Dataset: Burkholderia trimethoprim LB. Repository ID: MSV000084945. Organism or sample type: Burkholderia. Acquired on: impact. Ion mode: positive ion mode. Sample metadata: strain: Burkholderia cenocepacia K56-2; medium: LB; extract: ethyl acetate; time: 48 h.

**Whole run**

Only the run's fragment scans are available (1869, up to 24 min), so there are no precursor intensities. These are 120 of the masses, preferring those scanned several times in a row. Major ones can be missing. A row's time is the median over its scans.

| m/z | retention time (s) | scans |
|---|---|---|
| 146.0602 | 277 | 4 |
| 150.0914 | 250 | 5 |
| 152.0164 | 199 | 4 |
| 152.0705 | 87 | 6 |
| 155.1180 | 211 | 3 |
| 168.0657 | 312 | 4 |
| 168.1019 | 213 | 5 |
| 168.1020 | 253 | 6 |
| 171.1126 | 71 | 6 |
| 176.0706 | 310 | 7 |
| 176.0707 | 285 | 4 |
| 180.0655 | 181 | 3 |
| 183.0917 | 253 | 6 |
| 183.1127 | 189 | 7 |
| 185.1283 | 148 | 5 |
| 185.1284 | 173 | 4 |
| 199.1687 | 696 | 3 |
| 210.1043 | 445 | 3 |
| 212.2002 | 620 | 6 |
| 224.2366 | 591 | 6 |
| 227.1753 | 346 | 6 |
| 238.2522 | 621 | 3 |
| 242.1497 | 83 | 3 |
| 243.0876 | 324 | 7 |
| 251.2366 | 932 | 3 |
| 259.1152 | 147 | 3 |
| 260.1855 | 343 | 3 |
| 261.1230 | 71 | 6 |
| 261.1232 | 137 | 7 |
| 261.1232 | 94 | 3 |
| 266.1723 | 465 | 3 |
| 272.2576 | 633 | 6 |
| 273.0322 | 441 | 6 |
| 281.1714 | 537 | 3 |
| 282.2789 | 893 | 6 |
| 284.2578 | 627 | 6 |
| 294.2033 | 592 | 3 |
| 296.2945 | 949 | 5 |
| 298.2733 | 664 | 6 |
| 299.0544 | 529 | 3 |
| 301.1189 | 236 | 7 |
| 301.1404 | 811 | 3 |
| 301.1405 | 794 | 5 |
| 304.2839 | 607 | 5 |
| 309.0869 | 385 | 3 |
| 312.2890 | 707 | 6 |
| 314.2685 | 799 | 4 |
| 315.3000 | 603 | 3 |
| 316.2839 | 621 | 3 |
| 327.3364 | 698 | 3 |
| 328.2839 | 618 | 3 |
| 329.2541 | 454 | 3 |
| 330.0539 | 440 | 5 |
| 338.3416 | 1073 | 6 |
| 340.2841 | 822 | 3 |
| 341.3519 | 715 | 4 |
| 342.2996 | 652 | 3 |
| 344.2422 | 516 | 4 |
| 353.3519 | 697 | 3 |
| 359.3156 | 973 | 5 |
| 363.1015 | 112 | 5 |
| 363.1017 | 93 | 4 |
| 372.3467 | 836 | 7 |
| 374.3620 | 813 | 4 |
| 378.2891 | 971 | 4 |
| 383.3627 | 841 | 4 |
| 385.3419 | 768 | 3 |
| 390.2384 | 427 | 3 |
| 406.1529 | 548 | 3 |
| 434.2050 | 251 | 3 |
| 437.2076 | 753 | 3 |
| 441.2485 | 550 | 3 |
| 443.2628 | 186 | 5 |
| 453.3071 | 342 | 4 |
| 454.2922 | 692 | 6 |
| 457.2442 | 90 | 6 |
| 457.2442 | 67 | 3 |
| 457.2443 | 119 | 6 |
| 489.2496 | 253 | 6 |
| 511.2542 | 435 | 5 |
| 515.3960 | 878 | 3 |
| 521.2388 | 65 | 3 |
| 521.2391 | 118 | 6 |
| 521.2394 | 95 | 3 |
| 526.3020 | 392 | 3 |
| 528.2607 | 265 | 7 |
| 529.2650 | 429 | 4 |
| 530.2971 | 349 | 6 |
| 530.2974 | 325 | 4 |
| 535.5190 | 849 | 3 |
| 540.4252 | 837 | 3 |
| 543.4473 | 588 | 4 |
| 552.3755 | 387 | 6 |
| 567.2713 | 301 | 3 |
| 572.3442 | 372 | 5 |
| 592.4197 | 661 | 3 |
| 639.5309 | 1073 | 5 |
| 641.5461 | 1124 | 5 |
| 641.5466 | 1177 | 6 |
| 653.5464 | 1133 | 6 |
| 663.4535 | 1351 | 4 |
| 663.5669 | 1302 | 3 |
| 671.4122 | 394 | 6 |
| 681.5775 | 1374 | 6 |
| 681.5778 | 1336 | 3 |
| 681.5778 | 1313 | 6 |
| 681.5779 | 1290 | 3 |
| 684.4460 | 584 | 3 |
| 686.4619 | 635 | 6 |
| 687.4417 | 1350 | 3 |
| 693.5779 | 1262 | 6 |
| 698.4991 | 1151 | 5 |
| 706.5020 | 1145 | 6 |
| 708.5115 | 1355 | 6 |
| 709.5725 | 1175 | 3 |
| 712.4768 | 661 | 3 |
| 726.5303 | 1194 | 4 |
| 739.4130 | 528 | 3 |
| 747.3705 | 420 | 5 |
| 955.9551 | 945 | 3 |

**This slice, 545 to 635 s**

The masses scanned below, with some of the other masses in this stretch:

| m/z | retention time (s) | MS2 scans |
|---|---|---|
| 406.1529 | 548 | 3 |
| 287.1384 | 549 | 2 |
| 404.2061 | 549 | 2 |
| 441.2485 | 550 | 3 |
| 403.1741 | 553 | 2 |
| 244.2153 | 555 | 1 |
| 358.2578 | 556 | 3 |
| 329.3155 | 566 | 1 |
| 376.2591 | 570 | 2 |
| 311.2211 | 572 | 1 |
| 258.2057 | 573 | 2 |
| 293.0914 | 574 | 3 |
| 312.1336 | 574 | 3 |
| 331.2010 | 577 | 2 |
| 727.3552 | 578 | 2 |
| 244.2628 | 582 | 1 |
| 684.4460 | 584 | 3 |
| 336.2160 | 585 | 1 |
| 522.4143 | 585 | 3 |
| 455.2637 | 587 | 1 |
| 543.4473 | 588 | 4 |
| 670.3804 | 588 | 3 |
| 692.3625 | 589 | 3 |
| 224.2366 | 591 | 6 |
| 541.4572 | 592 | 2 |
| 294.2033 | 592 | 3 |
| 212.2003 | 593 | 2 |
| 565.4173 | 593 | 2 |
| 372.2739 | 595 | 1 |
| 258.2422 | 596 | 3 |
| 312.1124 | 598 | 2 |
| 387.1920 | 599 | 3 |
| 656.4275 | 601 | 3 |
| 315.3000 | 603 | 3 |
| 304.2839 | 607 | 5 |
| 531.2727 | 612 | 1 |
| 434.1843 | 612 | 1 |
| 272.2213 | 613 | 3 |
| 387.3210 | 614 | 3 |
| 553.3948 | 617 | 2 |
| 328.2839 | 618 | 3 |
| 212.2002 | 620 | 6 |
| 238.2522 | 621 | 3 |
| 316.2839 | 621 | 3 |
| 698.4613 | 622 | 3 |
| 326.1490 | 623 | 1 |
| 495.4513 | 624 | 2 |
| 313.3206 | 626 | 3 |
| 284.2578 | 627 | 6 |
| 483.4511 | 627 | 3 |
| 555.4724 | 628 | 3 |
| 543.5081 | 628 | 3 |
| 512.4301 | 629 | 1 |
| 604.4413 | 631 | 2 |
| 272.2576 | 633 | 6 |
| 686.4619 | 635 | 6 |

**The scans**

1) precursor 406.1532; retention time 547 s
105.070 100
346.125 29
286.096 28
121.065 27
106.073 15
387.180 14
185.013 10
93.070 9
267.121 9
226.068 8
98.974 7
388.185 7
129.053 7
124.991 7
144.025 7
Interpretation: Low-mass fragments fit 105.070 C8H9+, 93.070 C7H9+.

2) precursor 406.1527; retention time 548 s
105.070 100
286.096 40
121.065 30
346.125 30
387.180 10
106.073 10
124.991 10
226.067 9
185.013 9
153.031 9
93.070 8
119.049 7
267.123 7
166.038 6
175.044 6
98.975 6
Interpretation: Low-mass fragments fit 105.070 C8H9+, 93.070 C7H9+.

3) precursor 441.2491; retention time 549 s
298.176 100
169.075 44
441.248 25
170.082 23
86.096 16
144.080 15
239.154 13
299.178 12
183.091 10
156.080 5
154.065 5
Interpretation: C24H33N4O4+; most likely C24H32N4O4 as [M+H]+. No structure assigned.
Peak formulas, by exact mass:
  441.248 C24H33N4O4+ (precursor)
  298.176 C14H24N3O4+
  239.154 C16H19N2+
  183.091 C12H11N2+
  169.075 C11H9N2+
  156.080 C11H10N+
  154.065 C11H8N+
  144.080 C10H10N+
  86.096 C5H12N+

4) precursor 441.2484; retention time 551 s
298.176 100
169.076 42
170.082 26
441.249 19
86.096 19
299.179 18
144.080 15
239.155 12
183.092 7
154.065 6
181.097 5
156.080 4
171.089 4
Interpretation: C24H33N4O4+; most likely C24H32N4O4 as [M+H]+. No structure assigned.
Peak formulas, by exact mass:
  441.249 C24H33N4O4+ (precursor)
  298.176 C14H24N3O4+
  239.155 C16H19N2+
  183.092 C12H11N2+
  181.097 C9H13N2O2+
  170.082 C8H12NO3+
  169.076 C11H9N2+
  156.080 C11H10N+
  154.065 C11H8N+
  144.080 C10H10N+
  86.096 C5H12N+

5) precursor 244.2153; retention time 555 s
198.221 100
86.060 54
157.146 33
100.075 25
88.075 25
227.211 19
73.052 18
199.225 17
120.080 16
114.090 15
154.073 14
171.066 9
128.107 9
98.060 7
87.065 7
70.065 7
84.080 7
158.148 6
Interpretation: Not annotated.

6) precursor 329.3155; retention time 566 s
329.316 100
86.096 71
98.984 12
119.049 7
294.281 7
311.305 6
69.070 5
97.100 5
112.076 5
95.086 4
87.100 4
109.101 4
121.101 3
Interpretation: C19H41N2O2+; most likely C19H40N2O2 as [M+H]+. No structure assigned.
Peak formulas, by exact mass:
  329.316 C19H41N2O2+ (precursor)
  311.305 C19H39N2O+ (loss of H2O)
  294.281 C19H36NO+ (loss of H2O + NH3)
  121.101 C9H13+
  112.076 C6H10NO+
  109.101 C8H13+
  97.100 C7H13+
  95.086 C7H11+
  86.096 C5H12N+
  69.070 C5H9+

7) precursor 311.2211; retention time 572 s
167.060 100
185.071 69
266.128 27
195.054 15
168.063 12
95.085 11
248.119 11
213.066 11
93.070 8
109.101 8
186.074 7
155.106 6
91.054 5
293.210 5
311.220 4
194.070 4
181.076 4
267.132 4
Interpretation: Low-mass fragments fit 109.101 C8H13+, 95.085 C7H11+, 93.070 C7H9+.

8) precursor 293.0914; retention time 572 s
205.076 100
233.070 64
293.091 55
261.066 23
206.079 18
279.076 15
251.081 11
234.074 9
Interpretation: C17H13N2O3+; most likely C17H12N2O3 as [M+H]+. No structure assigned.
Peak formulas, by exact mass:
  293.091 C17H13N2O3+ (precursor)
  279.076 C16H11N2O3+ (loss of CH2)
  261.066 C16H9N2O2+ (loss of CH4O)
  251.081 C15H11N2O2+ (loss of C2H2O)
  233.070 C15H9N2O+ (loss of C2H4O2)
  205.076 C14H9N2+ (loss of C3H4O3)
Candidates for C17H12N2O3 [M+H]+, with the chance of each:
  Phaitanthrin e, COC(=O)c1c2ccccc2n2c(=O)c3ccccc3[nH]c12 (0.08)
  COC(=O)c1cc(O)c2nccc3c2c1Nc1ccccc1-3 (in silico) (0.07)
  COC(=O)c1cccc2c1[nH]c1c(=O)c3ccccc3[nH]c12 (0.06)
  methyl 1-(furan-3-yl)-9H-pyrido[3,4-b]indole-3-carboxylate, COC(=O)c1cc2c([nH]c3ccccc32)c(-c2ccoc2)n1 (0.04)
  something else (0.75)

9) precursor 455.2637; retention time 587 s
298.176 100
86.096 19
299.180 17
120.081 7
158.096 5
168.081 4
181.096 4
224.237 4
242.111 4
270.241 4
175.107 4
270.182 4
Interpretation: Low-mass fragments fit 120.081 C8H10N+, 86.096 C5H12N+. Formula candidates: C25H35N4O4+, score 0.08.

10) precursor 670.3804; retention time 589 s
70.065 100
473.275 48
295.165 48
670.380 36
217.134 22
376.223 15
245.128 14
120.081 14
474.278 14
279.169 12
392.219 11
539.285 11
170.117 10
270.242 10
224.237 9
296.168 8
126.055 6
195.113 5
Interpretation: C35H52N5O8+; most likely C35H51N5O8 as [M+H]+. No structure assigned. Class: Polypeptides.
Peak formulas, by exact mass:
  670.380 C35H52N5O8+ (precursor)
  539.285 C29H39N4O6+
  473.275 C25H37N4O5+
  392.219 C20H30N3O5+
  376.223 C20H30N3O4+
  295.165 C15H23N2O4+
  279.169 C15H23N2O3+
  270.242 C16H32NO2+
  245.128 C14H17N2O2+
  224.237 C15H30N+
  217.134 C13H17N2O+
  195.113 C10H15N2O2+
  170.117 C9H16NO2+
  126.055 C6H8NO2+
  120.081 C8H10N+
  70.065 C4H8N+

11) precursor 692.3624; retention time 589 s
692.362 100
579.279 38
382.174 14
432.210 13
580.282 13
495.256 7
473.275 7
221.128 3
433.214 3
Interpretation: Elutes with scan 10, and together they fit one molecule, C35H51N5O8, as [M+H]+ there and [M+Na]+ here. That would make the ion C35H51N5NaO8+.
Peak formulas, by exact mass:
  692.362 C35H51N5NaO8+ (precursor)
  495.256 C25H36N4NaO5+
  221.128 C12H17N2O2+

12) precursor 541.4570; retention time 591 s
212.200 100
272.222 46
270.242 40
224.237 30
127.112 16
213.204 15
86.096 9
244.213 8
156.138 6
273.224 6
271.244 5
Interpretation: Formula candidates: C31H61N2O5+, score 0.84. Under C31H61N2O5+: assigned product ions: 272.222 C15H30NO3+, 270.242 C16H32NO2+, 224.237 C15H30N+, 212.200 C13H26NO+, 156.138 C9H18NO+, 127.112 C8H15O+, 86.096 C5H12N+.

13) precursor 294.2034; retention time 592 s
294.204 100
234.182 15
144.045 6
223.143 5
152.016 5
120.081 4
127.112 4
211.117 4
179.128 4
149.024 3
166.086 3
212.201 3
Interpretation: C15H29NNaO3+; most likely C15H29NO3 as [M+Na]+. No structure assigned.
Peak formulas, by exact mass:
  294.204 C15H29NNaO3+ (precursor)
  234.182 C13H25NNaO+ (loss of C2H4O2)
  212.201 C13H26NO+ (loss of C2H3NaO2)
  127.112 C8H15O+
  120.081 C8H10N+

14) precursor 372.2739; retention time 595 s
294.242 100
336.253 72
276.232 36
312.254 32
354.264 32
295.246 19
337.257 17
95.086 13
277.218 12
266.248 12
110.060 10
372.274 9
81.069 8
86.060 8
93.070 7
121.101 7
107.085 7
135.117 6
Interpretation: C20H38NO5+; most likely C20H37NO5 as [M+H]+. No structure assigned.
Peak formulas, by exact mass:
  372.274 C20H38NO5+ (precursor)
  354.264 C20H36NO4+ (loss of H2O)
  336.253 C20H34NO3+ (loss of 2 H2O)
  312.254 C18H34NO3+ (loss of C2H4O2)
  294.242 C18H32NO2+ (loss of C2H6O3)
  277.218 C18H29O2+
  276.232 C18H30NO+
  266.248 C17H32NO+
  135.117 C10H15+
  121.101 C9H13+
  110.060 C6H8NO+
  107.085 C8H11+
  95.086 C7H11+
  93.070 C7H9+
  86.060 C4H8NO+
  81.069 C6H9+

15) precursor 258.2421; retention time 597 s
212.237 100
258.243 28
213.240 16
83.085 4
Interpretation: C15H32NO2+; most likely C15H31NO2 as [M+H]+. No structure assigned.
Peak formulas, by exact mass:
  258.243 C15H32NO2+ (precursor)
  212.237 C14H30N+ (loss of CH2O2)
  83.085 C6H11+
Candidates for C15H31NO2 [M+H]+, with the chance of each:
  2-aminopentadecanoic acid, CCCCCCCCCCCCCC(N)C(=O)O (0.26)
  something else (0.74)

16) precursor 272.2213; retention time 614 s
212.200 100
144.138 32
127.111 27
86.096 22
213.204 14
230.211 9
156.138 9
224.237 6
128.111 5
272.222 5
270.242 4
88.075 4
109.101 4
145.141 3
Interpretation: C15H30NO3+; most likely C15H29NO3 as [M+H]+. No structure assigned. Class: Fatty Acyls.
Peak formulas, by exact mass:
  272.222 C15H30NO3+ (precursor)
  230.211 C13H28NO2+ (loss of C2H2O)
  212.200 C13H26NO+ (loss of C2H4O2)
  156.138 C9H18NO+
  144.138 C8H18NO+
  127.111 C8H15O+
  88.075 C4H10NO+
  86.096 C5H12N+

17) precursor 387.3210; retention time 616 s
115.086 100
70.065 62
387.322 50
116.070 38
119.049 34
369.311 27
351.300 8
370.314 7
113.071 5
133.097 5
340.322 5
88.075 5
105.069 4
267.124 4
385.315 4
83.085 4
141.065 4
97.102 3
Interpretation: C21H43N2O4+; most likely C21H42N2O4 as [M+H]+. No structure assigned. Class: Carboxylic acids and derivatives.
Peak formulas, by exact mass:
  369.311 C21H41N2O3+ (loss of H2O)
  351.300 C21H39N2O2+ (loss of 2 H2O)
  133.097 C5H13N2O2+
  119.049 C8H7O+
  116.070 C5H10NO2+
  115.086 C5H11N2O+
  113.071 C5H9N2O+
  105.069 C8H9+
  88.075 C4H10NO+
  83.085 C6H11+
  70.065 C4H8N+

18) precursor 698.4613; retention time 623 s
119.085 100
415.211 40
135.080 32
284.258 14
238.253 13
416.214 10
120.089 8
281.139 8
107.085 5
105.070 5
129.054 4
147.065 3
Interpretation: Low-mass fragments fit 119.085 C9H11+, 107.085 C8H11+, 105.070 C8H9+.

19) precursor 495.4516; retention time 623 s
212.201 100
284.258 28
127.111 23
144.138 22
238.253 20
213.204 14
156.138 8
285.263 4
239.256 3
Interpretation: Best ion formula, uncertain: C30H59N2O3+.
Peak formulas, by exact mass:
  284.258 C17H34NO2+
  238.253 C16H32N+
  212.201 C13H26NO+
  156.138 C9H18NO+
  144.138 C8H18NO+
  127.111 C8H15O+

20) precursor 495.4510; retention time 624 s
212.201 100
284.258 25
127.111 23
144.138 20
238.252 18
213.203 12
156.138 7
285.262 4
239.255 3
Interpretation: Best ion formula, uncertain: C30H59N2O3+.
Peak formulas, by exact mass:
  284.258 C17H34NO2+
  238.252 C16H32N+
  212.201 C13H26NO+
  156.138 C9H18NO+
  144.138 C8H18NO+
  127.111 C8H15O+

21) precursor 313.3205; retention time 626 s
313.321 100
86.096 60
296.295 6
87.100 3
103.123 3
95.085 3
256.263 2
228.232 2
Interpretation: Level 3: C19H40N2O | [M+H]+ | CCCCCCCCCCCCCC(=O)NCCCCCN or isomer Chain, branch and double-bond positions are not determined.
Peak formulas, by exact mass:
  313.321 C19H41N2O+ (precursor)
  296.295 C19H38NO+ (loss of NH3)
  228.232 C14H30NO+ (loss of C5H11N)
  103.123 C5H15N2+
  95.085 C7H11+
  86.096 C5H12N+

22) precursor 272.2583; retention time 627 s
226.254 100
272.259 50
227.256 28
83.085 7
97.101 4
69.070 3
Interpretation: [M+H]+ of C16H33NO2; a weak lead is 2-aminohexadecanoic acid, CCCCCCCCCCCCCCC(N)C(=O)O or something close to it. Class: Carboxylic acids and derivatives.
Peak formulas, by exact mass:
  272.259 C16H34NO2+ (precursor)
  226.254 C15H32N+ (loss of CH2O2)
  97.101 C7H13+
  83.085 C6H11+

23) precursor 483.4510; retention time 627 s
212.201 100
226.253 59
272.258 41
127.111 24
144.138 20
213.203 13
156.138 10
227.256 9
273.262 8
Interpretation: Best ion formula, uncertain: C29H59N2O3+. Class: Carboxylic acids and derivatives.
Peak formulas, by exact mass:
  272.258 C16H34NO2+
  226.253 C15H32N+
  212.201 C13H26NO+
  156.138 C9H18NO+
  144.138 C8H18NO+
  127.111 C8H15O+

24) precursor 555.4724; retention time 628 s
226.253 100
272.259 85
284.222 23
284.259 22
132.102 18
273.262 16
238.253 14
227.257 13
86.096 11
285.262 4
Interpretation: Formula candidates: C32H63N2O5+, score 0.82. Under C32H63N2O5+: assigned ions: 284.259 C17H34NO2+, 284.222 C16H30NO3+, 272.259 C16H34NO2+, 238.253 C16H32N+, 226.253 C15H32N+, 132.102 C6H14NO2+, 86.096 C5H12N+.

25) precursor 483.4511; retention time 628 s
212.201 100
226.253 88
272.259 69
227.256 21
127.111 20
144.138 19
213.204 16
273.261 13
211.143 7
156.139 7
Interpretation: Best ion formula, uncertain: C29H59N2O3+. Class: Carboxylic acids and derivatives.
Peak formulas, by exact mass:
  272.259 C16H34NO2+
  226.253 C15H32N+
  212.201 C13H26NO+
  211.143 C11H19N2O2+
  156.139 C9H18NO+
  144.138 C8H18NO+
  127.111 C8H15O+

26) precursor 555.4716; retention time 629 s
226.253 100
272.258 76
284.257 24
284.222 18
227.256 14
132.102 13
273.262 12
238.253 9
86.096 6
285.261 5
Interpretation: Formula candidates: C32H63N2O5+, score 0.84. Under C32H63N2O5+: fragment formulas: 284.257 C17H34NO2+, 284.222 C16H30NO3+, 272.258 C16H34NO2+, 238.253 C16H32N+, 226.253 C15H32N+, 132.102 C6H14NO2+, 86.096 C5H12N+.

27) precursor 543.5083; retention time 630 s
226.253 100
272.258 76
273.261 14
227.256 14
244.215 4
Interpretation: Elutes with scan 22, and together they fit one molecule, C16H33NO2, as [M+H]+ there and [2M+H]+ here. The ion is then C32H67N2O4+.
Peak formulas, by exact mass:
  272.258 C16H34NO2+
  226.253 C15H32N+

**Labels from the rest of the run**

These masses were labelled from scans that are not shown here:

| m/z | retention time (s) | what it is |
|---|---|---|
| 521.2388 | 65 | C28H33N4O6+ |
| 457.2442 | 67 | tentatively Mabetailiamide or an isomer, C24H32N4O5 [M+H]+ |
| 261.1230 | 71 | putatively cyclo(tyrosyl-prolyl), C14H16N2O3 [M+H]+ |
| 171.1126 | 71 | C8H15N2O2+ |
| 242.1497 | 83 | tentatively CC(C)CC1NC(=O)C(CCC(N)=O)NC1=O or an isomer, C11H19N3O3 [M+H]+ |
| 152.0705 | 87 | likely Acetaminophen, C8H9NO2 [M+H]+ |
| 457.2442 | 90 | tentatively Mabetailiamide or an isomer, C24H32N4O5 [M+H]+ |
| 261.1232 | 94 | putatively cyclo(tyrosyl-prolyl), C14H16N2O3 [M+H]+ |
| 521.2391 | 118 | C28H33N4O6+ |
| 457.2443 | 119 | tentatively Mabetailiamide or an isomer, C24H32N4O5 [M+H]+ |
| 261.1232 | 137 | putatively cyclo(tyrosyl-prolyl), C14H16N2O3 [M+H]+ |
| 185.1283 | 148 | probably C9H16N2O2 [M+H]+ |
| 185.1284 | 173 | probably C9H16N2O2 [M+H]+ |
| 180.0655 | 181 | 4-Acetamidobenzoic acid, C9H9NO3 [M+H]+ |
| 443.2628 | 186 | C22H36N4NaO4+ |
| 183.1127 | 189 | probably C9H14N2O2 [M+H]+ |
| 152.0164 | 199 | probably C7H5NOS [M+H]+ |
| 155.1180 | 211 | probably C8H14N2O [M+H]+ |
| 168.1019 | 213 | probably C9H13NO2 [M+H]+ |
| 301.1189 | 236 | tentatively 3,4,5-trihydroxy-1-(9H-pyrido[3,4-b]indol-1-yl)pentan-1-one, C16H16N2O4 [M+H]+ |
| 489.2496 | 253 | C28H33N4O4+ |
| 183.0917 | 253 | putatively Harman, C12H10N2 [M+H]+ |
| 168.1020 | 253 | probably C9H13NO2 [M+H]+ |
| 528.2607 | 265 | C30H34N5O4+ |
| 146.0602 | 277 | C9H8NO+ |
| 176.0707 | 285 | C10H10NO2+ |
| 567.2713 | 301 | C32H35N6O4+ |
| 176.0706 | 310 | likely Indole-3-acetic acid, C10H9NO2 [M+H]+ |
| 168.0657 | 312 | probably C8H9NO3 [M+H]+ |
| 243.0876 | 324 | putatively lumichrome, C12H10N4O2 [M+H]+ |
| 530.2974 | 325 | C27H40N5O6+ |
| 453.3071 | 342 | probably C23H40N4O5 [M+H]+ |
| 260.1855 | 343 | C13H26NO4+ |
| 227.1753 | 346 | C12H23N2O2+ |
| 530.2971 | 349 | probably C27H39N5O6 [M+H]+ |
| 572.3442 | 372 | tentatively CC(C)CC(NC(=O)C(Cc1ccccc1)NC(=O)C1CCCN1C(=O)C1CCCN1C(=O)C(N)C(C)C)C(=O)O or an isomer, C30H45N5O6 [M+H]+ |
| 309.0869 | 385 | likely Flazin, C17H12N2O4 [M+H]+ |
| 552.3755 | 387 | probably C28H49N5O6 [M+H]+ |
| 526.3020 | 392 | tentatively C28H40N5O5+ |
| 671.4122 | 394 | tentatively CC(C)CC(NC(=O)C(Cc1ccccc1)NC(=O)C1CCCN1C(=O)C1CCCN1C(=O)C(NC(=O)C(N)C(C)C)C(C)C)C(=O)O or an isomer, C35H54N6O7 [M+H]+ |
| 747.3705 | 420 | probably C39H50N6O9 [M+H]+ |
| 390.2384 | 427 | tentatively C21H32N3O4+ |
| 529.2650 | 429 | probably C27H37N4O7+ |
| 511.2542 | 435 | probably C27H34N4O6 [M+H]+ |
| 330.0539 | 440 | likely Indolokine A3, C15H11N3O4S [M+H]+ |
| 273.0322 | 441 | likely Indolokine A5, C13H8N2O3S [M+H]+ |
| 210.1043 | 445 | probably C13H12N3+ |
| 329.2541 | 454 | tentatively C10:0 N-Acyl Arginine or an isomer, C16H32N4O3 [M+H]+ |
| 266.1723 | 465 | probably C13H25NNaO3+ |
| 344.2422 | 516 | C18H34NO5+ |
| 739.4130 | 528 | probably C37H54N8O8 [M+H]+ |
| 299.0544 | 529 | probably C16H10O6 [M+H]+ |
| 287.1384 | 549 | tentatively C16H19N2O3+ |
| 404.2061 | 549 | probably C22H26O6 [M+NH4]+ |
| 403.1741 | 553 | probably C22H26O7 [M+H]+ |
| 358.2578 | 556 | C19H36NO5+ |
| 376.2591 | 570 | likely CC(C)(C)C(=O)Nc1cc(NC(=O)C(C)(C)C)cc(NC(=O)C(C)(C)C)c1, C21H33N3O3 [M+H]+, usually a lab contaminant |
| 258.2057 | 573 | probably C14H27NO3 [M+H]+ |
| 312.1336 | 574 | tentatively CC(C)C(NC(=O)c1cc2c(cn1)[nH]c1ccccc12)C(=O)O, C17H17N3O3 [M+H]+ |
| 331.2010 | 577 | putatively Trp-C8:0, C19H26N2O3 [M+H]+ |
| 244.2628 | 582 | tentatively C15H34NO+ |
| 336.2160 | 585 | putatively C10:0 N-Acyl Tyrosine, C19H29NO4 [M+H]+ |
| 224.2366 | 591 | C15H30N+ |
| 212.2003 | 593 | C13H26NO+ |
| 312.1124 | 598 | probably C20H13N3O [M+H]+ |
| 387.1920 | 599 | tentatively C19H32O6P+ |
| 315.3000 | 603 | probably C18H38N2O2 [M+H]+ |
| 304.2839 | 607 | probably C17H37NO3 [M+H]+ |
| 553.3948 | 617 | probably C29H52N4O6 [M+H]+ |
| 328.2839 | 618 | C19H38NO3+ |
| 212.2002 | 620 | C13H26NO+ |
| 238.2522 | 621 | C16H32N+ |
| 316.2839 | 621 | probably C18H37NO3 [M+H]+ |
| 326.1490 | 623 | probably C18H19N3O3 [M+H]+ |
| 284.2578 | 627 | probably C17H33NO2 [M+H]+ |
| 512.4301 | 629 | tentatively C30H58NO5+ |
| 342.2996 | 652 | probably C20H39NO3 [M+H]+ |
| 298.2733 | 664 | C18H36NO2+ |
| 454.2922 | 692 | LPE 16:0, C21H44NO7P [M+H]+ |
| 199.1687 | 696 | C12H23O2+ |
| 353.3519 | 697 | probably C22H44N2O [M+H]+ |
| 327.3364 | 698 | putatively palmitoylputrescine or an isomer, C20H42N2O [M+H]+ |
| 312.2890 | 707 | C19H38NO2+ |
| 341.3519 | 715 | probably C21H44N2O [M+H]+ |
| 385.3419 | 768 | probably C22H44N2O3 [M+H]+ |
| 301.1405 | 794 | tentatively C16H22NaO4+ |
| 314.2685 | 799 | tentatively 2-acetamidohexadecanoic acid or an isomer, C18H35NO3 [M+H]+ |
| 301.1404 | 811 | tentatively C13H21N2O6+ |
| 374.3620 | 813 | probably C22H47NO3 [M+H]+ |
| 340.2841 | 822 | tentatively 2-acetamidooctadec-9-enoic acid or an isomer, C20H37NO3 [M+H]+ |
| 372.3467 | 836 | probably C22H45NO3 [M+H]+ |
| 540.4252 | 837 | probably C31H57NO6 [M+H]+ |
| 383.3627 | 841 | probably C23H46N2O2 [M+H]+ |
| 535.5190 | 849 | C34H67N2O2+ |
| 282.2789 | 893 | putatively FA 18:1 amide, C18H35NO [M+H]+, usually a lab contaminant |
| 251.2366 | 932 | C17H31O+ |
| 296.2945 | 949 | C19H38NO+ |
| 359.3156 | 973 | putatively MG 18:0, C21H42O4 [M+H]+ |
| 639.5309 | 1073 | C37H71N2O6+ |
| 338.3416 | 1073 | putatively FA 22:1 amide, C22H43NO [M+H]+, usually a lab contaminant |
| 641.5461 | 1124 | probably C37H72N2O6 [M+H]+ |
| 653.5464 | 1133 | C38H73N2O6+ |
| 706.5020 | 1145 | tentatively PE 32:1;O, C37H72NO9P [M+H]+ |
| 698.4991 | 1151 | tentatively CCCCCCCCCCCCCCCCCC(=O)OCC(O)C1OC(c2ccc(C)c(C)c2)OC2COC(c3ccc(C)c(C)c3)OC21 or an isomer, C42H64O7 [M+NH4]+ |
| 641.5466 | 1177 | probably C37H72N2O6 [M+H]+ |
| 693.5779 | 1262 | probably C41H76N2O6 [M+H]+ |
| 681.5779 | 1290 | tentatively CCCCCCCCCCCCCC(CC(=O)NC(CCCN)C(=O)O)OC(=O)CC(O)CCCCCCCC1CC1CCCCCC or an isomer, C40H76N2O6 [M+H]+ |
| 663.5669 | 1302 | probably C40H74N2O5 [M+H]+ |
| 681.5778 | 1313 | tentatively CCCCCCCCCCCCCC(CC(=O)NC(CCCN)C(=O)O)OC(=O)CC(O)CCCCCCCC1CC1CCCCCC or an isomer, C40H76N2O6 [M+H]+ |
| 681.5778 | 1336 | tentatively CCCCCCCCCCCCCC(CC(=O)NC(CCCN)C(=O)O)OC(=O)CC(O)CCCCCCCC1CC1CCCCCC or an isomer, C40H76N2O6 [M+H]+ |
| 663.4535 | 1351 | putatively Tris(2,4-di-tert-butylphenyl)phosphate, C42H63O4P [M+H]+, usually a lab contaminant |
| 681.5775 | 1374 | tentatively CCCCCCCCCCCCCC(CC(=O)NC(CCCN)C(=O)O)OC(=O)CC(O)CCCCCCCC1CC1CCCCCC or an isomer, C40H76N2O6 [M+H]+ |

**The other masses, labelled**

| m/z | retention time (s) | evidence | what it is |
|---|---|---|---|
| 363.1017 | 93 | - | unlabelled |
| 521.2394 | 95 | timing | probably [2M+H]+ of the molecule that gives 261.1232 (putatively cyclo(tyrosyl-prolyl)) |
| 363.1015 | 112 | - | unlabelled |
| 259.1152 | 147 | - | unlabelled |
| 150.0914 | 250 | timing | probably [M+H-H2O]+ of the molecule that gives 168.1020 (C9H13NO2) |
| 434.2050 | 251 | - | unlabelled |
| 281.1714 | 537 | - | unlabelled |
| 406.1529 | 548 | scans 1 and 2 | unlabelled |
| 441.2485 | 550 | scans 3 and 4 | probably C24H32N4O4 [M+H]+ |
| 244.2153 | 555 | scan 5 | unlabelled |
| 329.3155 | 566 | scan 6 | probably C19H40N2O2 [M+H]+ |
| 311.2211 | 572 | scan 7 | unlabelled |
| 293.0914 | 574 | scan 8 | probably C17H12N2O3 [M+H]+ |
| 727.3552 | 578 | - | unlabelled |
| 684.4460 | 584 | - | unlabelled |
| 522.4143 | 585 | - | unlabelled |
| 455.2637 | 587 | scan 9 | unlabelled |
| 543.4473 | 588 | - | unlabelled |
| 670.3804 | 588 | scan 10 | probably C35H51N5O8 [M+H]+ |
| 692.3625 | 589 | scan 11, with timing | probably [M+Na]+ of the molecule that gives 670.3804 (C35H51N5O8) |
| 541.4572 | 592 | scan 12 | unlabelled |
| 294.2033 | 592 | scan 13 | probably C15H29NO3 [M+Na]+ |
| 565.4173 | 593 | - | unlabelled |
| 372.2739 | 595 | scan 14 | probably C20H37NO5 [M+H]+ |
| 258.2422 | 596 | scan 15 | probably C15H31NO2 [M+H]+ |
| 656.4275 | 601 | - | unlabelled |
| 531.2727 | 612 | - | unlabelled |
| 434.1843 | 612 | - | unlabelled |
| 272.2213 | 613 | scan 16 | probably C15H29NO3 [M+H]+ |
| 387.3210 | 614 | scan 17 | probably C21H42N2O4 [M+H]+ |
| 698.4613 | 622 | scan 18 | unlabelled |
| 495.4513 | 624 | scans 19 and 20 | tentatively C30H59N2O3+ |
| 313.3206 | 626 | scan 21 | tentatively CCCCCCCCCCCCCC(=O)NCCCCCN or an isomer, C19H40N2O [M+H]+ |
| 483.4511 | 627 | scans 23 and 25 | tentatively C29H59N2O3+ |
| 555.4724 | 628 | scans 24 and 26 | unlabelled |
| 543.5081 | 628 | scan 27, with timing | probably [2M+H]+ of the molecule that gives 272.2576 (tentatively 2-aminohexadecanoic acid or an isomer) |
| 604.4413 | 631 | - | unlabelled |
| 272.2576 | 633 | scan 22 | tentatively 2-aminohexadecanoic acid or an isomer, C16H33NO2 [M+H]+ |
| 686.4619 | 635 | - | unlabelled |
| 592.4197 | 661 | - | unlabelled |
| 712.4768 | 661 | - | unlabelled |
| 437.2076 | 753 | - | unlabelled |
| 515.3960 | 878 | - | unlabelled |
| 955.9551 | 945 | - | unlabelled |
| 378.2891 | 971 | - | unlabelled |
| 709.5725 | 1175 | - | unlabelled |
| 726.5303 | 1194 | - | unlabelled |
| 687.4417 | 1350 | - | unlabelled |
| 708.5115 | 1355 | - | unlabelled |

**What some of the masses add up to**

- At 94 s, 2 masses probably come from one molecule, putatively cyclo(tyrosyl-prolyl) (C14H16N2O3): 261.1232 [M+H]+ and 521.2394 [2M+H]+.
- At 253 s, 2 masses probably come from one molecule, C9H13NO2: 168.1020 [M+H]+ and 150.0914 [M+H-H2O]+.
- At 588 s, 2 masses probably come from one molecule, C35H51N5O8: 670.3804 [M+H]+ and 692.3625 [M+Na]+.
- At 633 s, 2 masses probably come from one molecule, tentatively 2-aminohexadecanoic acid or an isomer (C16H33NO2): 272.2576 [M+H]+ and 543.5081 [2M+H]+.